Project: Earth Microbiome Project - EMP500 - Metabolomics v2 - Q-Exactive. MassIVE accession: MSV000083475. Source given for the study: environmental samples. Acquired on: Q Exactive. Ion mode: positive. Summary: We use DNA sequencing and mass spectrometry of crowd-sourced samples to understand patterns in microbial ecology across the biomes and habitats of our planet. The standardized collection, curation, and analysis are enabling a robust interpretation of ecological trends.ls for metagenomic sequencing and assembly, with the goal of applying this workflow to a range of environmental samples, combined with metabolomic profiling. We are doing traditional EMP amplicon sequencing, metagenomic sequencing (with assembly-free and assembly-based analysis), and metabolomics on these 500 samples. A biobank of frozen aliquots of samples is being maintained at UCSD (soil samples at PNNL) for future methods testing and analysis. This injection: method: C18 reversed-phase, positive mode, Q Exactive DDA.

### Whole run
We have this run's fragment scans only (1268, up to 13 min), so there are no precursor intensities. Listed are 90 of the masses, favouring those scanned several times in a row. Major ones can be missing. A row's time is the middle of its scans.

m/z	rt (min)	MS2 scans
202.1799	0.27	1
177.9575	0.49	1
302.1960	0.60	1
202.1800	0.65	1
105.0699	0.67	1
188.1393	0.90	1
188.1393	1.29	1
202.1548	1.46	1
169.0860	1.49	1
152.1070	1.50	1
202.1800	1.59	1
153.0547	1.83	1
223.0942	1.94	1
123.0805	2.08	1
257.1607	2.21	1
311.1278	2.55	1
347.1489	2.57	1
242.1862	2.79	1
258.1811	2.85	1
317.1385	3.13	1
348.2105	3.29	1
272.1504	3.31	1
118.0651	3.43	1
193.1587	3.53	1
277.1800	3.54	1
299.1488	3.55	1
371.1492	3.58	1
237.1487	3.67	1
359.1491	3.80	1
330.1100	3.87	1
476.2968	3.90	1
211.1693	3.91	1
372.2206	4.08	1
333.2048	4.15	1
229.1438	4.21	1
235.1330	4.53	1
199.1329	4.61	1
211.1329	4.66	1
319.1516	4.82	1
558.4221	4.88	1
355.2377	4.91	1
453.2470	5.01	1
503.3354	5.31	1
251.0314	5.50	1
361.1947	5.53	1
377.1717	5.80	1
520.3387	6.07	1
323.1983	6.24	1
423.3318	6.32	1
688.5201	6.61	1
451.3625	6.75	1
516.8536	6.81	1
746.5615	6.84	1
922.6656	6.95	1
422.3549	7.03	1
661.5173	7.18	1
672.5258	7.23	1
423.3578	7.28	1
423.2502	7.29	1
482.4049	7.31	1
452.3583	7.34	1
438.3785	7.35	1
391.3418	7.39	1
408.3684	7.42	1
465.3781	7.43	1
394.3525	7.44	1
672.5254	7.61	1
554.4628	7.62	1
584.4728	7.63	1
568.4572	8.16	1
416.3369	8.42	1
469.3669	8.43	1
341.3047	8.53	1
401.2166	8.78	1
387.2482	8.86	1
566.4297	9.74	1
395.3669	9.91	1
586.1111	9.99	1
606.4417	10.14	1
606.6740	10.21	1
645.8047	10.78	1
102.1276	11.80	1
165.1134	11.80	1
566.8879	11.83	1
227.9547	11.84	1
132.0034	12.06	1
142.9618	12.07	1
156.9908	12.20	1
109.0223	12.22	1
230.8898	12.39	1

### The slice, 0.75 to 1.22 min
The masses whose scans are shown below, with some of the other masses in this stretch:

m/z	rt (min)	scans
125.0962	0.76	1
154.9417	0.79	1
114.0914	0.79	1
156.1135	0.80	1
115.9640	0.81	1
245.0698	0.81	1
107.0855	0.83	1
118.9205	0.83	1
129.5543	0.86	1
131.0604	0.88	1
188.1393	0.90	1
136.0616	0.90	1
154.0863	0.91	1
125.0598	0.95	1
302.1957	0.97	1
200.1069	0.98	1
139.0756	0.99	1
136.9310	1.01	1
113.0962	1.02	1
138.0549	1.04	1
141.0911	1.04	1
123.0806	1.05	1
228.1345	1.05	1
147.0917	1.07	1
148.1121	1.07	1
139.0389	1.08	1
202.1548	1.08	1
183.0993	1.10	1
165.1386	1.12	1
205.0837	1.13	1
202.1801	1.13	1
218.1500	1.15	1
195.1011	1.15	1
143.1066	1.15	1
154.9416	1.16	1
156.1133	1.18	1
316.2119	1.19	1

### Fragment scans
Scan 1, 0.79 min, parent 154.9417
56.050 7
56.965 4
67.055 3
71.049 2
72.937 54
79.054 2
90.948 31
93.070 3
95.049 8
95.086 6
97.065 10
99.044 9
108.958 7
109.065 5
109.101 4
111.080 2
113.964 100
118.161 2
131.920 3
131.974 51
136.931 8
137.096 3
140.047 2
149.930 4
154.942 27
Reads as inorganic or metal-containing ion. This scan alone may not settle the call. (p = 0.78)

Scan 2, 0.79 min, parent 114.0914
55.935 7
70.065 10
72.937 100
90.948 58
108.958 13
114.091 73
Ion formula probably C6H12NO+. Much of the strong signal is not assigned to this ion.

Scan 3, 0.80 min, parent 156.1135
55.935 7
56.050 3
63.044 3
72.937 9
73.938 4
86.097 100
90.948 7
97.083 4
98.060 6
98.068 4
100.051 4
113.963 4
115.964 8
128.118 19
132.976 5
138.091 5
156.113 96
Ion formula probably C7H14N3O+. This spectrum alone may not be enough to confirm it. (p = 0.74).
Peak assignments: 86.097 C5H12N+ loss of C2H2N2O; 98.060 C5H8NO+ loss of C2H6N2; 100.051 C3H6N3O+ loss of C4H8; 128.118 C6H14N3+ loss of CO; 156.113 C7H14N3O+ precursor
Structure candidates for C7H13N3O [M+H]+, most likely first: 2-amino-4-butyl-1,4-dihydroimidazol-5-one, CCCCC1N=C(N)NC1=O, p=0.09; 2-amino-4,4-diethyl-1H-imidazol-5-one, CCC1(CC)N=C(N)NC1=O, p=0.07; 2-amino-4-(2-methylpropyl)-1,4-dihydroimidazol-5-one, CC(C)CC1N=C(N)NC1=O, p=0.03; not listed, p=0.81

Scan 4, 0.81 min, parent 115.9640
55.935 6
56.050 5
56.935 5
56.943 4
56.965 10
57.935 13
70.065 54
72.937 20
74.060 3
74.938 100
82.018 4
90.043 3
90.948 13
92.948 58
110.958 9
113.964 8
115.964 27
Reads as inorganic or metal-containing ion. This scan alone may not settle the call. (p = 0.78)

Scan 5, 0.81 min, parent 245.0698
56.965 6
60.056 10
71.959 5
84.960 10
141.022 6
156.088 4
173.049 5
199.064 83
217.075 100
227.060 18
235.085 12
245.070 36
Reads as metal adduct ion. (p = 0.85)

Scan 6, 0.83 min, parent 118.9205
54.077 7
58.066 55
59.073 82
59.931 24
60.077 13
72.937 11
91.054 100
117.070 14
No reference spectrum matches. No confident formula.

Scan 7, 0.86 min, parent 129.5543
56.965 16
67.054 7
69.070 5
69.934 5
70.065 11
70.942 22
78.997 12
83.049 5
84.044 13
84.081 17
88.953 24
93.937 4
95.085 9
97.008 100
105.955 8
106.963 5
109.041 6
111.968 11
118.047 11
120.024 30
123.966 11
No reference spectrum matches. No confident formula.

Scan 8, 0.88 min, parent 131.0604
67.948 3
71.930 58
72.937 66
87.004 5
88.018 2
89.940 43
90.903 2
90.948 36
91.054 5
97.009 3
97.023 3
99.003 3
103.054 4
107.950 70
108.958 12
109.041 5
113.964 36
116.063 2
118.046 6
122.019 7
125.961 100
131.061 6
The ion is C8H7N2+. This scan alone may not settle the call. Much of the strong signal is not assigned to this ion.

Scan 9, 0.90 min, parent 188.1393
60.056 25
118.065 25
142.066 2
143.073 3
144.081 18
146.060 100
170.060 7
Ion formula probably C8H18N3O2+. Another ion of the same compound would help confirm this. Much of the strong signal is not assigned to this ion.

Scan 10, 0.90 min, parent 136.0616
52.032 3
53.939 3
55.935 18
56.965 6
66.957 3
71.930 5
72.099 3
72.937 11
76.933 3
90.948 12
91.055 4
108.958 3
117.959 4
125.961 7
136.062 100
Reads as inorganic or metal-containing ion. (p = 0.80)

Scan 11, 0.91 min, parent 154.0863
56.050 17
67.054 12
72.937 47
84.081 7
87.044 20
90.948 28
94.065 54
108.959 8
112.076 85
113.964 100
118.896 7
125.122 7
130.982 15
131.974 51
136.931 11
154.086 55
The ion is C8H12NO2+.

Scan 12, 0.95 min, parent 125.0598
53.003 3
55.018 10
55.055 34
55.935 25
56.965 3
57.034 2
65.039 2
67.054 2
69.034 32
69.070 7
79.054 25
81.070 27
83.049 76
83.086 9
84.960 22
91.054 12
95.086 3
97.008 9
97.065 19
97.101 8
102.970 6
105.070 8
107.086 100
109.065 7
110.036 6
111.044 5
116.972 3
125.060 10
C7H9O2+; most likely C7H8O2 as [M+H]+. No structure assigned. (p = 0.75).
Peak assignments: 55.018 C3H3O+ loss of C4H6O; 55.055 C4H7+ loss of C3H2O2; 69.034 C4H5O+ loss of C3H4O; 69.070 C5H9+ loss of C2O2; 79.054 C6H7+ loss of CH2O2; 81.070 C6H9+ loss of CO2; 83.049 C5H7O+ loss of C2H2O; 97.065 C6H9O+ loss of CO; 111.044 C6H7O2+ loss of CH2; 125.060 C7H9O2+ precursor

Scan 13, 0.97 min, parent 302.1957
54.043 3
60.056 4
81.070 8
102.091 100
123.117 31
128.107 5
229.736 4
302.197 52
[M+H]+ of C15H27NO5; best candidate, uncertain: CC1(C)CC(OC(=O)CCC(=O)O)CC(C)(C)N1CCO. (p = 0.65).
Peak assignments: 81.070 C6H9+; 102.091 C5H12NO+; 123.117 C9H15+; 128.107 C7H14NO+; 302.197 C15H28NO5+ precursor
Structure candidates for C15H27NO5 [M+H]+, most likely first: CC1(C)CC(OC(=O)CCC(=O)O)CC(C)(C)N1CCO, p=0.65; CC1(C)CC(O)CC(C)(C)N1CCOC(=O)CCC(=O)O, p=0.05; CCON1C(C)(C)CC(OC(=O)CCC(=O)O)CC1(C)C, p=0.04; CC(O)N1C(C)(C)CC(OC(=O)CCC(=O)O)CC1(C)C, p=0.03; not listed, p=0.23

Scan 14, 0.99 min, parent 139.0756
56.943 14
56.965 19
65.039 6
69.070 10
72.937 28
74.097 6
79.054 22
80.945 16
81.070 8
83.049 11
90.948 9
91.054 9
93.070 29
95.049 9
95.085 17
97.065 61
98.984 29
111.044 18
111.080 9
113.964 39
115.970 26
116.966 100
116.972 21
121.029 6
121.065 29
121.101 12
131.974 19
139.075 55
The ion is C8H11O2+. Much of the strong signal is not assigned to this ion.

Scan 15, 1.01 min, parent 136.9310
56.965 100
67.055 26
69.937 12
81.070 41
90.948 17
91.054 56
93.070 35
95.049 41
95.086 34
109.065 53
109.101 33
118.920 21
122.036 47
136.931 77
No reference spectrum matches. No confident formula. Mass differences fit H2O to 118.920, HPO3 to 56.965.

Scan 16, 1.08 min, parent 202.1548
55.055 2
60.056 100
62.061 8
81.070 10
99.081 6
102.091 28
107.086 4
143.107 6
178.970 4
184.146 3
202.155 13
C9H20N3O2+; most likely C9H19N3O2 as [M+H]+. No structure assigned. (p = 0.86).
Peak assignments: 81.070 C6H9+; 99.081 C6H11O+; 102.091 C5H12NO+; 107.086 C8H11+; 143.107 C8H15O2+ loss of CH5N3; 202.155 C9H20N3O2+ precursor

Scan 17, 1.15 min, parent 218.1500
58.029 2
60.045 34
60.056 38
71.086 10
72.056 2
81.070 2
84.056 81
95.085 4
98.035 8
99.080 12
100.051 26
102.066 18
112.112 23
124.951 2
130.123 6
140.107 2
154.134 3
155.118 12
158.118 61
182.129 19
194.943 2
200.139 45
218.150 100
The ion is C9H20N3O3+. (p = 1.00). Likely class: Carboxylic acids and derivatives.
Peak assignments: 60.045 C2H6NO+; 71.086 C5H11+; 84.056 C3H6N3+; 95.085 C7H11+; 98.035 C3H4N3O+; 99.080 C6H11O+; 100.051 C3H6N3O+; 102.066 C3H8N3O+; 112.112 C7H14N+; 130.123 C7H16NO+ loss of C2H4N2O2; 154.134 C8H16N3+ loss of CH2O2 + H2O; 155.118 C8H15N2O+ loss of CH5NO2; 158.118 C8H16NO2+ loss of CH4N2O; 182.129 C9H16N3O+ loss of 2 H2O; 200.139 C9H18N3O2+ loss of H2O; 218.150 C9H20N3O3+ precursor

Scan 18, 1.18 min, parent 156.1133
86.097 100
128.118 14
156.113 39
C7H14N3O+; most likely C7H13N3O as [M+H]+. No structure assigned. (p = 0.98).
Peak assignments: 86.097 C5H12N+ loss of C2H2N2O; 128.118 C6H14N3+ loss of CO; 156.113 C7H14N3O+ precursor
Structure candidates for C7H13N3O [M+H]+, most likely first: 2-amino-4-butyl-1,4-dihydroimidazol-5-one, CCCCC1N=C(N)NC1=O, p=0.15; 2-amino-4,4-diethyl-1H-imidazol-5-one, CCC1(CC)N=C(N)NC1=O, p=0.10; 2-amino-4-(2-methylpropyl)-1,4-dihydroimidazol-5-one, CC(C)CC1N=C(N)NC1=O, p=0.05; not listed, p=0.70

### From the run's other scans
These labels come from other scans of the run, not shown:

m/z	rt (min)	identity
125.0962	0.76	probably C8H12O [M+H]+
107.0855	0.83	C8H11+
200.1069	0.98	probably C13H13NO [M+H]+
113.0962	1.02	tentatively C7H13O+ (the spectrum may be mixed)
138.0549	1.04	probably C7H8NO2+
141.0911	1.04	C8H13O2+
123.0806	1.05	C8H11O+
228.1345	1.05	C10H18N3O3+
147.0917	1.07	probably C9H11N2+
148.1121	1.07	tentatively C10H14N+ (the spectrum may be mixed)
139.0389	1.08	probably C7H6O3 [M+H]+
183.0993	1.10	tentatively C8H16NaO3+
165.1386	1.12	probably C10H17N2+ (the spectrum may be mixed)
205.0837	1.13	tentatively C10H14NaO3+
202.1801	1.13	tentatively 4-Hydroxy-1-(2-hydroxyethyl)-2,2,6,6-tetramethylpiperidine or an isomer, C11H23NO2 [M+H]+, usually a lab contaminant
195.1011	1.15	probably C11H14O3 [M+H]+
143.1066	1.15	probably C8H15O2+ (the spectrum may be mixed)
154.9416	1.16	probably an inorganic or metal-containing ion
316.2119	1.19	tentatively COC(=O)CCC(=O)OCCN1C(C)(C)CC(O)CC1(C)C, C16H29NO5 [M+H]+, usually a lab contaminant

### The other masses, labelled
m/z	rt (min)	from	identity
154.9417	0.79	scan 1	probably an inorganic or metal-containing ion
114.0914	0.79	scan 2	tentatively C6H12NO+ (the spectrum may be mixed)
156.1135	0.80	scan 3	tentatively C7H14N3O+
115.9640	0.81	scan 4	probably an inorganic or metal-containing ion
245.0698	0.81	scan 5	probably a metal adduct ion
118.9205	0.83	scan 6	not assigned
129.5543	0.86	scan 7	not assigned
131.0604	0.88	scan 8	probably C8H7N2+ (the spectrum may be mixed)
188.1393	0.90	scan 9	tentatively C8H18N3O2+ (the spectrum may be mixed)
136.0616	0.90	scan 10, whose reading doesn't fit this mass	not assigned
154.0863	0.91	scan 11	probably C8H12NO2+
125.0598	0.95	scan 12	probably C7H8O2 [M+H]+
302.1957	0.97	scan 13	tentatively CC1(C)CC(OC(=O)CCC(=O)O)CC(C)(C)N1CCO, C15H27NO5 [M+H]+, usually a lab contaminant
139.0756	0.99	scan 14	probably C8H11O2+ (the spectrum may be mixed)
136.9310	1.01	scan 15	not assigned
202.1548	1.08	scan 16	probably C9H19N3O2 [M+H]+
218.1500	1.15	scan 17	C9H20N3O3+
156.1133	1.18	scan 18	probably C7H13N3O [M+H]+